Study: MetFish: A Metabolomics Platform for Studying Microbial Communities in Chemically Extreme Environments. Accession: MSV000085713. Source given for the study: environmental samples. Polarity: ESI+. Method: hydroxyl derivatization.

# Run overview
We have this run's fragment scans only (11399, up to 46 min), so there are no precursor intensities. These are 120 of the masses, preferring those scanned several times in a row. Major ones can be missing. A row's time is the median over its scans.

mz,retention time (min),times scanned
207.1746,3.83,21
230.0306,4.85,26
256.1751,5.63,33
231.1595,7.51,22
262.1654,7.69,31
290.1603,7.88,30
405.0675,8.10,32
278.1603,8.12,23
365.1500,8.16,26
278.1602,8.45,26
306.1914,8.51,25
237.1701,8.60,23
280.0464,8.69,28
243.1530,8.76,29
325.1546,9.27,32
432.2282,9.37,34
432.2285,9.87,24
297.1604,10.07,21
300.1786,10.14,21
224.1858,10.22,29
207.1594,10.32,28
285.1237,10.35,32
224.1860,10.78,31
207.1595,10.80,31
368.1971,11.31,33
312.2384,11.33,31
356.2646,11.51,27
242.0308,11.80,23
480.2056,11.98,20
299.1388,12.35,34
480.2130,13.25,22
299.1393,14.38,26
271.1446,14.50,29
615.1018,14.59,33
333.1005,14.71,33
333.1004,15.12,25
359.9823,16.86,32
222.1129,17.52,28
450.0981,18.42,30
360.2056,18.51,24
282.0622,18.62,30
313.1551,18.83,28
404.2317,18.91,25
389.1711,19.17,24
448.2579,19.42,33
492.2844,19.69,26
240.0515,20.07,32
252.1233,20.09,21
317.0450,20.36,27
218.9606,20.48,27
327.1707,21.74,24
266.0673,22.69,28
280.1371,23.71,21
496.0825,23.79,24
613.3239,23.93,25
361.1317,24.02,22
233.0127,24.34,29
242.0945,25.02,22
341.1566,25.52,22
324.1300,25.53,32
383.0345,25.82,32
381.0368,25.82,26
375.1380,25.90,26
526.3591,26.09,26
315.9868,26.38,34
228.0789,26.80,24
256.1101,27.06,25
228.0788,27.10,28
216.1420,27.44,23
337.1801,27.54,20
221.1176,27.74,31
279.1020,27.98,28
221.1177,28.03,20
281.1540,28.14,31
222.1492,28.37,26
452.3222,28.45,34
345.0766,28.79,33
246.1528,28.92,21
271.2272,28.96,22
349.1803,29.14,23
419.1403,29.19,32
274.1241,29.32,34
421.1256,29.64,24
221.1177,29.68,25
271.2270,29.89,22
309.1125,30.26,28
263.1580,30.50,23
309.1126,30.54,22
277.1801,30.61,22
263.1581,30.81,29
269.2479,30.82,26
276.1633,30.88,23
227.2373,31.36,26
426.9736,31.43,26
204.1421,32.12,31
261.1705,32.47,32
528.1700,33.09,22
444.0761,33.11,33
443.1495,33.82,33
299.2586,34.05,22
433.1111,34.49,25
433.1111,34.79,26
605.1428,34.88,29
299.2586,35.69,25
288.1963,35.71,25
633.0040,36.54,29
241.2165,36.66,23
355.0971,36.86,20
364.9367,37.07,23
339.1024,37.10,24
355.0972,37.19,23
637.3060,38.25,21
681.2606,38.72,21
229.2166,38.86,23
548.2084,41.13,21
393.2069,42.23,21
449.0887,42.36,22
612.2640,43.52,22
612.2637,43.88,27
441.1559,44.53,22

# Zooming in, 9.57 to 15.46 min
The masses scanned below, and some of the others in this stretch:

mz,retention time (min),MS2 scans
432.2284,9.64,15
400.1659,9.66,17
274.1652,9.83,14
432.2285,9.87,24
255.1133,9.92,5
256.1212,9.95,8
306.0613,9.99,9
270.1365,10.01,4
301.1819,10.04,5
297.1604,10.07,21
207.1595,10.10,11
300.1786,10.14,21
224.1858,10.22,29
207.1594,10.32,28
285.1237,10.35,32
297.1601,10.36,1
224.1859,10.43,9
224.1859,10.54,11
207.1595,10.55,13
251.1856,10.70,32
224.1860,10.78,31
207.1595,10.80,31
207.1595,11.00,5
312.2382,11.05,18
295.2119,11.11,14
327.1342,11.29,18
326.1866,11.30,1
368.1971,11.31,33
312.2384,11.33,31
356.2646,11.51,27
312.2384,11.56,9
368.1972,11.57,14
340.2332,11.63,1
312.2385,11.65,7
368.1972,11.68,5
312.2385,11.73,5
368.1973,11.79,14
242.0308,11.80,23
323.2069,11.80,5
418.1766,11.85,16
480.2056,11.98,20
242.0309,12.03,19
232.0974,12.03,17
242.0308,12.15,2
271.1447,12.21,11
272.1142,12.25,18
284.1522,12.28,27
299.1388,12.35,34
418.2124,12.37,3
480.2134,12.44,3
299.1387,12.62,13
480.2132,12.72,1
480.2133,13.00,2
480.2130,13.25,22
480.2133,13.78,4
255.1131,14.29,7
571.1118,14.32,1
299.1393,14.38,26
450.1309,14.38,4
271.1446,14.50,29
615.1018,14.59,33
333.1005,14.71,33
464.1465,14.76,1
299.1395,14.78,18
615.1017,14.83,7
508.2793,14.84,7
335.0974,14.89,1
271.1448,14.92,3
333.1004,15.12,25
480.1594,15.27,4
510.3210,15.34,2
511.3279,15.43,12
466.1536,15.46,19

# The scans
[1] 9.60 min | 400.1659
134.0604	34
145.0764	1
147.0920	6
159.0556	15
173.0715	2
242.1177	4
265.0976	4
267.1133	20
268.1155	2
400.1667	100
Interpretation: Ion C24H22N3O3+, likely [M+H]+ of C24H21N3O3; structure open. Confidence 0.94.
Peak assignments:
  400.1667 precursor
  267.1133 C16H15N2O2+
  265.0976 C16H13N2O2+
  173.0715 C10H9N2O+
  159.0556 C9H7N2O+
  147.0920 C9H11N2+
  145.0764 C9H9N2+
  134.0604 C8H8NO+

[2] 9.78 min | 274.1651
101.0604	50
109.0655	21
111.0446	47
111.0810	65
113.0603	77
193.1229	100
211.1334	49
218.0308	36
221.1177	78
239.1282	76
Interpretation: Composition C13H24NO5+; not identified further. Confidence 1.00.
Peak assignments:
  239.1282 C13H19O4+
  221.1177 C13H17O3+
  211.1334 C12H19O3+
  193.1229 C12H17O2+
  113.0603 C6H9O2+
  111.0810 C7H11O+
  111.0446 C6H7O2+
  109.0655 C7H9O+
  101.0604 C5H9O2+

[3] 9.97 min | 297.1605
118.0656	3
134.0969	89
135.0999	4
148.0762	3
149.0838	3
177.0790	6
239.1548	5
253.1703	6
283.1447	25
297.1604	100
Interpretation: Composition C18H21N2O2+; not identified further. Confidence 0.99.
Peak assignments:
  297.1604 precursor
  283.1447 C17H19N2O2+
  239.1548 C16H19N2+
  134.0969 C9H12N+

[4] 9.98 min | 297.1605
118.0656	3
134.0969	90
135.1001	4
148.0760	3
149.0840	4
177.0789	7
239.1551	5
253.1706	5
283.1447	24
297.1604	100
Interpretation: Composition C18H21N2O2+; not identified further. Confidence 0.99.
Peak assignments:
  297.1604 precursor
  283.1447 C17H19N2O2+
  253.1706 C17H21N2+
  239.1551 C16H19N2+
  134.0969 C9H12N+

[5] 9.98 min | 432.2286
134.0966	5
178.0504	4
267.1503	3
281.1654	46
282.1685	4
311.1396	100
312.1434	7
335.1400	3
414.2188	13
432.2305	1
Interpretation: Ion formula probably C26H30N3O3+. Confidence 0.65.
Peak assignments:
  432.2305 precursor
  414.2188 C26H28N3O2+
  311.1396 C18H19N2O3+
  281.1654 C18H21N2O+
  134.0966 C9H12N+

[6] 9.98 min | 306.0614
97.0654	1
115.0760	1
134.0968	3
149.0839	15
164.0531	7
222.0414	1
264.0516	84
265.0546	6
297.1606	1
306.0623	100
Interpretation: C14H12NO7+ fits the precursor's mass; [M+H]+ of C14H11NO7. Structure not assigned.
Peak assignments:
  306.0623 precursor
  264.0516 C12H10NO6+

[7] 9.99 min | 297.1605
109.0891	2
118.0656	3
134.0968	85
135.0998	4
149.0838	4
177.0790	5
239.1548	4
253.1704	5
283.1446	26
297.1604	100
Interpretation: Composition C18H21N2O2+; not identified further. Confidence 0.99.
Peak assignments:
  297.1604 precursor
  283.1446 C17H19N2O2+
  253.1704 C17H21N2+
  239.1548 C16H19N2+
  134.0968 C9H12N+

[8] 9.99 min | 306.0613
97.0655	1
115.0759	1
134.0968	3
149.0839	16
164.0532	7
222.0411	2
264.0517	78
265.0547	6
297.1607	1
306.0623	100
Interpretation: Formula only (level 4): C14H11NO7, [M+H]+.
Peak assignments:
  306.0623 precursor
  264.0517 C12H10NO6+

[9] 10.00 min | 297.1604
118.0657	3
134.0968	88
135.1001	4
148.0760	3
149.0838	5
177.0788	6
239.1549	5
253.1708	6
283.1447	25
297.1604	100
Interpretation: Composition C18H21N2O2+; not identified further. Confidence 0.99.
Peak assignments:
  297.1604 precursor
  283.1447 C17H19N2O2+
  253.1708 C17H21N2+
  239.1549 C16H19N2+
  134.0968 C9H12N+

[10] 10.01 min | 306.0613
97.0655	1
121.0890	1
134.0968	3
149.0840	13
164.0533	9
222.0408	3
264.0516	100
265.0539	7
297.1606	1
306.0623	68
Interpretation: Formula C14H11NO7 ([M+H]+), rings plus double bonds: 10. No structure assigned.
Peak assignments:
  306.0623 precursor
  264.0516 C12H10NO6+

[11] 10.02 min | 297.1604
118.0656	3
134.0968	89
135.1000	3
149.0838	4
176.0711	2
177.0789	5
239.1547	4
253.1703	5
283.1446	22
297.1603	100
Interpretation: Composition C18H21N2O2+; not identified further. Confidence 0.99.
Peak assignments:
  297.1603 precursor
  283.1446 C17H19N2O2+
  239.1547 C16H19N2+
  134.0968 C9H12N+

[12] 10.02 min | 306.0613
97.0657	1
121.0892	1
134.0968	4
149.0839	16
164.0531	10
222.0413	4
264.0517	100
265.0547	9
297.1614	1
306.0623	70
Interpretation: Best formula C14H11NO7 as [M+H]+; not identified further.
Peak assignments:
  306.0623 precursor
  264.0517 C12H10NO6+
  222.0413 C10H8NO5+

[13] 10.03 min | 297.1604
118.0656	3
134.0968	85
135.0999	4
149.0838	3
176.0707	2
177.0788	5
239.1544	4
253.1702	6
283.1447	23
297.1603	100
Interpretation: Composition C18H21N2O2+; not identified further. Confidence 0.99.
Peak assignments:
  297.1603 precursor
  283.1447 C17H19N2O2+
  134.0968 C9H12N+

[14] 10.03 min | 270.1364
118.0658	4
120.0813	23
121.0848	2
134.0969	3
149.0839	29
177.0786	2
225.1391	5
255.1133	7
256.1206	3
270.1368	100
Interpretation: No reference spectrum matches. Formula candidates: C13H21ClN3O+ 0.20. Fragments with one fitting formula: 134.0969 C9H12N+, 120.0813 C8H10N+, 118.0658 C8H8N+.

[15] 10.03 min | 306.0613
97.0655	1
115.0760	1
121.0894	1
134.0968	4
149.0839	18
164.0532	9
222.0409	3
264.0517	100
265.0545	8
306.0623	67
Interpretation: Level 4: C14H11NO7 | [M+H]+.
Peak assignments:
  306.0623 precursor
  264.0517 C12H10NO6+

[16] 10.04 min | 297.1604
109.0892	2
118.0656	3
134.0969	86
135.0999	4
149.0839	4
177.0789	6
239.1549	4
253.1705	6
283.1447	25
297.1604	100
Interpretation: Composition C18H21N2O2+; not identified further. Confidence 0.99.
Peak assignments:
  297.1604 precursor
  283.1447 C17H19N2O2+
  253.1705 C17H21N2+
  239.1549 C16H19N2+
  134.0969 C9H12N+

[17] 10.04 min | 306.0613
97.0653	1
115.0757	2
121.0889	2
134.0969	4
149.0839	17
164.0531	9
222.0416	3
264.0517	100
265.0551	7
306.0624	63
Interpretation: Formula C14H11NO7 ([M+H]+), rings plus double bonds: 10. No structure assigned.
Peak assignments:
  306.0624 precursor
  264.0517 C12H10NO6+

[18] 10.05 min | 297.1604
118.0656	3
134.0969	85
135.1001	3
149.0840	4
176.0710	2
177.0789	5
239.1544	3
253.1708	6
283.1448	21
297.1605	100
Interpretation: Composition C18H21N2O2+; not identified further. Confidence 0.99.
Peak assignments:
  297.1605 precursor
  283.1448 C17H19N2O2+
  253.1708 C17H21N2+
  134.0969 C9H12N+

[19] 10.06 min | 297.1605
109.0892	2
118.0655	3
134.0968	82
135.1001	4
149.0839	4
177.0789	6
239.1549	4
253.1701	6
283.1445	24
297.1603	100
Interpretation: Composition C18H21N2O2+; not identified further. Confidence 0.99.
Peak assignments:
  297.1603 precursor
  239.1549 C16H19N2+
  134.0968 C9H12N+

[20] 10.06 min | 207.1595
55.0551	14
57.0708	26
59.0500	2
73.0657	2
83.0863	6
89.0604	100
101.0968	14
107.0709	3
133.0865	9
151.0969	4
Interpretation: [M+H]+ of C10H22O4: Triethylene glycol monobutyl ether, CCCCOCCOCCOCCO. Confidence 0.92. Class: Organooxygen compounds.
Peak assignments:
  151.0969 C6H15O4+ from *OCCOCCOCCO
  133.0865 C6H13O3+ from *CCOCCOCCO
  101.0968 C6H13O+ from *CCOCCCC
  89.0604 C4H9O2+ from *CCOCCO
  83.0863 C6H11+
  57.0708 C4H9+ from *CCCC
  55.0551 C4H7+
Structure candidates for C10H22O4 [M+H]+, most likely first:
  0.92 Triethylene glycol monobutyl ether, CCCCOCCOCCOCCO
  0.08 not listed

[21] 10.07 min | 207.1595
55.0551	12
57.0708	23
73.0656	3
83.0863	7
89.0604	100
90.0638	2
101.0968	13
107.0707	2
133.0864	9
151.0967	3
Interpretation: [M+H]+ of C10H22O4: Triethylene glycol monobutyl ether, CCCCOCCOCCOCCO. Confidence 0.91. Class: Organooxygen compounds.
Peak assignments:
  133.0864 C6H13O3+ from *CCOCCOCCO
  101.0968 C6H13O+ from *CCOCCCC
  89.0604 C4H9O2+ from *CCOCCO
  83.0863 C6H11+
  57.0708 C4H9+ from *CCCC
  55.0551 C4H7+
Structure candidates for C10H22O4 [M+H]+, most likely first:
  0.91 Triethylene glycol monobutyl ether, CCCCOCCOCCOCCO
  0.09 not listed

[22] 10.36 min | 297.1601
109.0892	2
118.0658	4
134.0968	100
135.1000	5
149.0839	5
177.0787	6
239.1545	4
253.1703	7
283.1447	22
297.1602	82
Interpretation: Composition C18H21N2O2+; not identified further. Confidence 0.99.
Peak assignments:
  297.1602 precursor
  283.1447 C17H19N2O2+
  134.0968 C9H12N+

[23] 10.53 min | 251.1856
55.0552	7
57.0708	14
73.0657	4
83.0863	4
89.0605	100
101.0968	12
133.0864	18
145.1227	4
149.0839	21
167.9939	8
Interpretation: C12H26O5, seen as [M+H]+. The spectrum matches Tetraethyleneglycol monobutyl ether, C(COCCO)OCCOCCOCCCC (MSI level 2).
Peak assignments:
  145.1227 C8H17O2+ from *CCOCCOCCCC
  133.0864 C6H13O3+ from *CCOCCOCCO
  101.0968 C6H13O+ from *CCOCCCC
  89.0605 C4H9O2+ from *CCOCCO
  83.0863 C6H11+
  73.0657 C4H9O+ from *OCCCC
  57.0708 C4H9+ from *CCCC
  55.0552 C4H7+

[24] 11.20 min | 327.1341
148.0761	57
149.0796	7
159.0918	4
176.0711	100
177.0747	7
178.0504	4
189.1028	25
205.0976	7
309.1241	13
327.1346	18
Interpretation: Ion C18H19N2O4+, likely [M+H]+ of C18H18N2O4; structure open. Confidence 0.97.
Peak assignments:
  327.1346 precursor
  309.1241 C18H17N2O3+
  205.0976 C11H13N2O2+
  189.1028 C11H13N2O+
  176.0711 C10H10NO2+
  159.0918 C10H11N2+
  148.0761 C9H10NO+

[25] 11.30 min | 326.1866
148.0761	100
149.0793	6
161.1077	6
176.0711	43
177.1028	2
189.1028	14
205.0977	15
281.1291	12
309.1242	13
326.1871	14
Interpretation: Ion C19H24N3O2+, likely [M+H]+ of C19H23N3O2; structure open. Confidence 0.94.
Peak assignments:
  326.1871 precursor
  281.1291 C17H17N2O2+
  205.0977 C11H13N2O2+
  189.1028 C11H13N2O+
  176.0711 C10H10NO2+
  161.1077 C10H13N2+
  148.0761 C9H10NO+

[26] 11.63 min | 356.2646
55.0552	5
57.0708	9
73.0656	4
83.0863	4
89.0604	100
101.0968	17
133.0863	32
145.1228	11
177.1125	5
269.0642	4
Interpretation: Ion C16H38NO7+, likely [M+NH4]+ of C16H34O7; structure open. Confidence 1.00. Class: Organooxygen compounds.
Peak assignments:
  177.1125 C8H17O4+
  145.1228 C8H17O2+
  133.0863 C6H13O3+
  101.0968 C6H13O+
  89.0604 C4H9O2+
  83.0863 C6H11+
  57.0708 C4H9+
  55.0552 C4H7+
Structure candidates for C16H34O7 [M+NH4]+, most likely first:
  0.54 CCCCOCCOCCOCCOCCOCCOCCO
  0.46 not listed

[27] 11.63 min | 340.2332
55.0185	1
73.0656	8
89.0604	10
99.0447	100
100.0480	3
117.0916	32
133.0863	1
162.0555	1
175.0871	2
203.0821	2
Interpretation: Ion C15H34NO7+, likely [M+NH4]+ of C15H30O7; structure open. Confidence 0.99.
Peak assignments:
  117.0916 C6H13O2+
  99.0447 C5H7O2+
  89.0604 C4H9O2+
  73.0656 C4H9O+
Structure candidates for C15H30O7 [M+NH4]+, most likely first:
  0.13 CCOCCOCCOCCC(=O)OCCOCCOCC (in silico)
  0.10 CCOCCOCCOCCOCCOCCC(=O)OCC
  0.10 CCOCCOCCOCCOCCOCCOCC1CO1
  0.67 not listed

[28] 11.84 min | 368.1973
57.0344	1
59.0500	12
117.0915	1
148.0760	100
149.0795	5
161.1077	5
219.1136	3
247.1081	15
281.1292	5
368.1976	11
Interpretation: Composition C21H26N3O3+; not identified further. Confidence 0.91.
Peak assignments:
  368.1976 precursor
  281.1292 C17H17N2O2+
  247.1081 C13H15N2O3+
  161.1077 C10H13N2+
  148.0760 C9H10NO+
  59.0500 C3H7O+

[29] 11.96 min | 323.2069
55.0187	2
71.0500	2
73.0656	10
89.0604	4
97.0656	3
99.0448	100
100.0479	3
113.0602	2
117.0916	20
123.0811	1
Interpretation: Ion C15H31O7+, likely [M+H]+ of C15H30O7; structure open. Confidence 0.85.
Peak assignments:
  117.0916 C6H13O2+
  99.0448 C5H7O2+
  89.0604 C4H9O2+
  73.0656 C4H9O+
Structure candidates for C15H30O7 [M+H]+, most likely first:
  0.16 CCOCCOCCOCCC(=O)OCCOCCOCC (in silico)
  0.84 not listed

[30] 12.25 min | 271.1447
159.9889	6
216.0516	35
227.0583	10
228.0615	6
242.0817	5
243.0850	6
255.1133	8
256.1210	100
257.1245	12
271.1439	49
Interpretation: Ion formula probably C16H19N2O2+. A better scan would help confirm this.

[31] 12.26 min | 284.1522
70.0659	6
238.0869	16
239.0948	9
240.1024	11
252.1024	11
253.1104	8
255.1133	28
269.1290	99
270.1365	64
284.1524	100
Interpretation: Ion formula probably C15H18N5O+. Confidence 0.64.
Peak assignments:
  284.1524 precursor
  270.1365 C14H16N5O+
  269.1290 C14H15N5O+•
  255.1133 C13H13N5O+•
  253.1104 C14H13N4O+
  252.1024 C14H12N4O+•
  240.1024 C13H12N4O+•
  239.0948 C13H11N4O+
  238.0869 C13H10N4O+•
  70.0659 C4H8N+

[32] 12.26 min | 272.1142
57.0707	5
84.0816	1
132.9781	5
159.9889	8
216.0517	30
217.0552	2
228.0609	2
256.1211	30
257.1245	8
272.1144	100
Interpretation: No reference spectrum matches. Formula candidates: C13H22NOS2+ 0.28. Precursor loses C4H8 to 216.0517. Fragments with one fitting formula: 57.0707 C4H9+.

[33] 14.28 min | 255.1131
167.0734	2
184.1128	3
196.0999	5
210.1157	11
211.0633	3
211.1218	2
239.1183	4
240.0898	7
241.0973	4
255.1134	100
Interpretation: Composition C15H15N2O2+; not identified further. Confidence 1.00.
Peak assignments:
  255.1134 precursor
  240.0898 C14H12N2O2+•
  211.0633 C13H9NO2+•
  210.1157 C14H14N2+•
  196.0999 C13H12N2+•
  184.1128 C13H14N+
  167.0734 C12H9N+•
Structure candidates for C15H14N2O2 [M+H]+, most likely first:
  0.09 C[N+](C)=C1C=CC(=Nc2ccc(C(=O)[O-])cc2)C=C1 (in silico)
  0.05 C[N+](C)=C1C=CC(=Nc2cccc(C(=O)[O-])c2)C=C1 (in silico)
  0.86 not listed

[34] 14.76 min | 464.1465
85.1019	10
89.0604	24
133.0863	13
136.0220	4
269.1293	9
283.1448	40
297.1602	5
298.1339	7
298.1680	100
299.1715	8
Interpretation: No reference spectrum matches. No confident formula. Fragments with one fitting formula: 89.0604 C4H9O2+, 85.1019 C6H13+.

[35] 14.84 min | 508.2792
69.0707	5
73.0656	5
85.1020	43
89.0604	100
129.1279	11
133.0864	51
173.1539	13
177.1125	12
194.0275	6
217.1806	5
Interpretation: Ion C20H46NO11S+, likely [M+NH4]+ of C20H42O11S; structure open. Confidence 0.91. Class: Organic sulfuric acids and derivatives.
Peak assignments:
  217.1806 C12H25O3+
  194.0275 C9H8NO2S+
  177.1125 C8H17O4+
  173.1539 C10H21O2+
  133.0864 C6H13O3+
  129.1279 C8H17O+
  89.0604 C4H9O2+
  85.1020 C6H13+
  73.0656 C4H9O+
  69.0707 C5H9+
Structure candidates for C20H42O11S [M+NH4]+, most likely first:
  0.17 CCCCCCOCCOCCOCCOCCOCCOCCOCCOS(=O)(=O)O (in silico)
  0.83 not listed

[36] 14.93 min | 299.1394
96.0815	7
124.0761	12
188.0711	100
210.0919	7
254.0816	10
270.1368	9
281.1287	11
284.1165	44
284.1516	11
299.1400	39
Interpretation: Ion C17H19N2O3+, likely [M+H]+ of C17H18N2O3; structure open. Confidence 0.75.
Peak assignments:
  299.1400 precursor
  284.1165 C16H16N2O3+•
  254.0816 C15H12NO3+
  210.0919 C14H12NO+
  188.0711 C11H10NO2+
  124.0761 C7H10NO+
  96.0815 C6H10N+

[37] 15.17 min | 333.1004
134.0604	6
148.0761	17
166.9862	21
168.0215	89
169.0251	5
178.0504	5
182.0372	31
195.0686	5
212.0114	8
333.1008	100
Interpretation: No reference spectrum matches. Formula candidates: C16H18N2O4P+ 0.86. The first would be C16H17N2O4P as [M+H]+. Under C16H18N2O4P+: fragment formulas: 212.0114 C8H7NO4P+, 148.0761 C9H10NO+, 134.0604 C8H8NO+.

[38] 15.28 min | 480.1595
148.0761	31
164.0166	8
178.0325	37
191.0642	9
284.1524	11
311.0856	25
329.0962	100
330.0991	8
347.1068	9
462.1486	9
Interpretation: Ion formula probably C25H26N3O5S+. Confidence 0.55.
Peak assignments:
  311.0856 C17H15N2O2S+
  191.0642 C10H11N2S+
  178.0325 C9H8NOS+
  164.0166 C8H6NOS+
  148.0761 C9H10NO+

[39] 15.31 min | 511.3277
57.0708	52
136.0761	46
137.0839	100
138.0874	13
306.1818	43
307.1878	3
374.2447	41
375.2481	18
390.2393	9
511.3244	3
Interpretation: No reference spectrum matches. No confident formula. Fragments with one fitting formula: 136.0761 C8H10NO+, 57.0708 C4H9+.

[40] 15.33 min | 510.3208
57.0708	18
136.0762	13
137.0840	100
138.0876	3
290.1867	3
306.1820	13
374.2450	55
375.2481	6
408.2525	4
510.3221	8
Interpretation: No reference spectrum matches. No confident formula. Fragments with one fitting formula: 136.0762 C8H10NO+, 57.0708 C4H9+.

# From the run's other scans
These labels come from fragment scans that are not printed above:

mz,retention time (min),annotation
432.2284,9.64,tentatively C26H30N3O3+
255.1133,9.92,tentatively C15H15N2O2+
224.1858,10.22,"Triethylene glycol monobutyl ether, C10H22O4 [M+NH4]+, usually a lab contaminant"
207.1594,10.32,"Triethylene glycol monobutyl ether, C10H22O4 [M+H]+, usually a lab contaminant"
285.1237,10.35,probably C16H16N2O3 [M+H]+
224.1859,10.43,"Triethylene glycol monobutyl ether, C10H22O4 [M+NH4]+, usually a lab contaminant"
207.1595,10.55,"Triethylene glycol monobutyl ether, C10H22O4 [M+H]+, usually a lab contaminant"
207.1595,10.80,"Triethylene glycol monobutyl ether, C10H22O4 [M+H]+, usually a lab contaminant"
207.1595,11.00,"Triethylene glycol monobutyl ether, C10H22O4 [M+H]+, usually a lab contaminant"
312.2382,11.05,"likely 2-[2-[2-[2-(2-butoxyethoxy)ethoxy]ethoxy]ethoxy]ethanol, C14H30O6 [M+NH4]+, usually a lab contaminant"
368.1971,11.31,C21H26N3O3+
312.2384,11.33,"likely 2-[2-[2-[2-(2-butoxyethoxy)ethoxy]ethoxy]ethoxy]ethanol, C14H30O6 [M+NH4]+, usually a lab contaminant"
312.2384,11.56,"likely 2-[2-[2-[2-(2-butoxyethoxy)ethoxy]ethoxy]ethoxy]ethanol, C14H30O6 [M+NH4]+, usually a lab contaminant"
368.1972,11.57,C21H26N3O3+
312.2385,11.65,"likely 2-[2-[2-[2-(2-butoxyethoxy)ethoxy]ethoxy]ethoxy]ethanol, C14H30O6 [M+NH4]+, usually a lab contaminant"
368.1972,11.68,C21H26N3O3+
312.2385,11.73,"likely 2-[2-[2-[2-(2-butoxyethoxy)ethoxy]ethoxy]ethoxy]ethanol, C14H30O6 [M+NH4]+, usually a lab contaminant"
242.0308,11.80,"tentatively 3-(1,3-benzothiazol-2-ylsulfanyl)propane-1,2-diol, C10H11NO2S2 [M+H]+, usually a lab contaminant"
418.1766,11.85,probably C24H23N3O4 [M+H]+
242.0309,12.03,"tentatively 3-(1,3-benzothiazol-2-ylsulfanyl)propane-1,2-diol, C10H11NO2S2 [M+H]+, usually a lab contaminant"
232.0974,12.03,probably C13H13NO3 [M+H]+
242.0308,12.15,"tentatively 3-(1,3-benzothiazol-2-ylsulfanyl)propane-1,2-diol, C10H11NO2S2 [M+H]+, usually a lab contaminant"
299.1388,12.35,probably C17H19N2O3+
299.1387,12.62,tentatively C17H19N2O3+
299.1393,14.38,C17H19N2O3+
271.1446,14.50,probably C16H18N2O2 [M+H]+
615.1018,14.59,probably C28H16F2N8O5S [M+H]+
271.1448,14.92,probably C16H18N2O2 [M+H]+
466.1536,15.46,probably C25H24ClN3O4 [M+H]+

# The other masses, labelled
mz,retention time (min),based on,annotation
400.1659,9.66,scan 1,probably C24H21N3O3 [M+H]+
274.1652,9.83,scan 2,C13H24NO5+
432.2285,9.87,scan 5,tentatively C26H30N3O3+
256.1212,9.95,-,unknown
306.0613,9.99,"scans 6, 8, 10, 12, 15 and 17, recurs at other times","probably C14H11NO7 [M+H]+ (perhaps background, or a peak's tail)"
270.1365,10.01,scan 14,unknown
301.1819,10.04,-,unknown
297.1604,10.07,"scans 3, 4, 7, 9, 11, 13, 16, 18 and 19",C18H21N2O2+
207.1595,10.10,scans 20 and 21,"Triethylene glycol monobutyl ether, C10H22O4 [M+H]+, usually a lab contaminant"
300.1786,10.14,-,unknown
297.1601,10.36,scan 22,C18H21N2O2+
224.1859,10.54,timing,"probably [M+NH4]+ of the molecule that gives 207.1595 (Triethylene glycol monobutyl ether), usually a lab contaminant"
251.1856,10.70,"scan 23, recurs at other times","putatively Tetraethyleneglycol monobutyl ether, C12H26O5 [M+H]+, usually a lab contaminant (perhaps background, or a peak's tail)"
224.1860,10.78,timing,"probably [M+NH4]+ of the molecule that gives 207.1595 (Triethylene glycol monobutyl ether), usually a lab contaminant"
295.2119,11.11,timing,"probably [M+H]+ of the molecule that gives 312.2382 (C14H30O6), usually a lab contaminant"
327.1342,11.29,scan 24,probably C18H18N2O4 [M+H]+
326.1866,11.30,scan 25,probably C19H23N3O2 [M+H]+
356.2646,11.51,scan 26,probably C16H34O7 [M+NH4]+
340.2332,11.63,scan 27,probably C15H30O7 [M+NH4]+
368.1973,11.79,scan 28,C21H26N3O3+
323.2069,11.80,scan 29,probably C15H30O7 [M+H]+
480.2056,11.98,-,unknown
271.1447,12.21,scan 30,tentatively C16H19N2O2+
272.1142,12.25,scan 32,unknown
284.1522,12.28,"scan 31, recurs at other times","tentatively C15H18N5O+ (perhaps background, or a peak's tail)"
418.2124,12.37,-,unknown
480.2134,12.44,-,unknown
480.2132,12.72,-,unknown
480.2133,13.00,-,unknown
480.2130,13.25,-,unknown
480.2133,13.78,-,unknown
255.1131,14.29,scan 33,C15H15N2O2+
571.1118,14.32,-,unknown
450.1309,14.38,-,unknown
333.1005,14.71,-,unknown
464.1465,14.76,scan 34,unknown
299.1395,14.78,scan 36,probably C17H18N2O3 [M+H]+
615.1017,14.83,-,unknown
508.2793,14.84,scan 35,probably C20H42O11S [M+NH4]+
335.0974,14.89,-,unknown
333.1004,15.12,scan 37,unknown
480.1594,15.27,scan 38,tentatively C25H26N3O5S+
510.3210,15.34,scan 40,unknown
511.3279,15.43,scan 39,unknown

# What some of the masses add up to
- At 10.55 min, 2 masses probably come from one molecule, Triethylene glycol monobutyl ether (C10H22O4), usually a lab contaminant: 207.1595 [M+H]+ and 224.1859 [M+NH4]+.
- At 10.80 min, 2 masses probably come from one molecule, Triethylene glycol monobutyl ether (C10H22O4), usually a lab contaminant: 207.1595 [M+H]+ and 224.1860 [M+NH4]+.
- At 11.05 min, 2 masses probably come from one molecule, likely 2-[2-[2-[2-(2-butoxyethoxy)ethoxy]ethoxy]ethoxy]ethanol (C14H30O6), usually a lab contaminant: 312.2382 [M+NH4]+ and 295.2119 [M+H]+.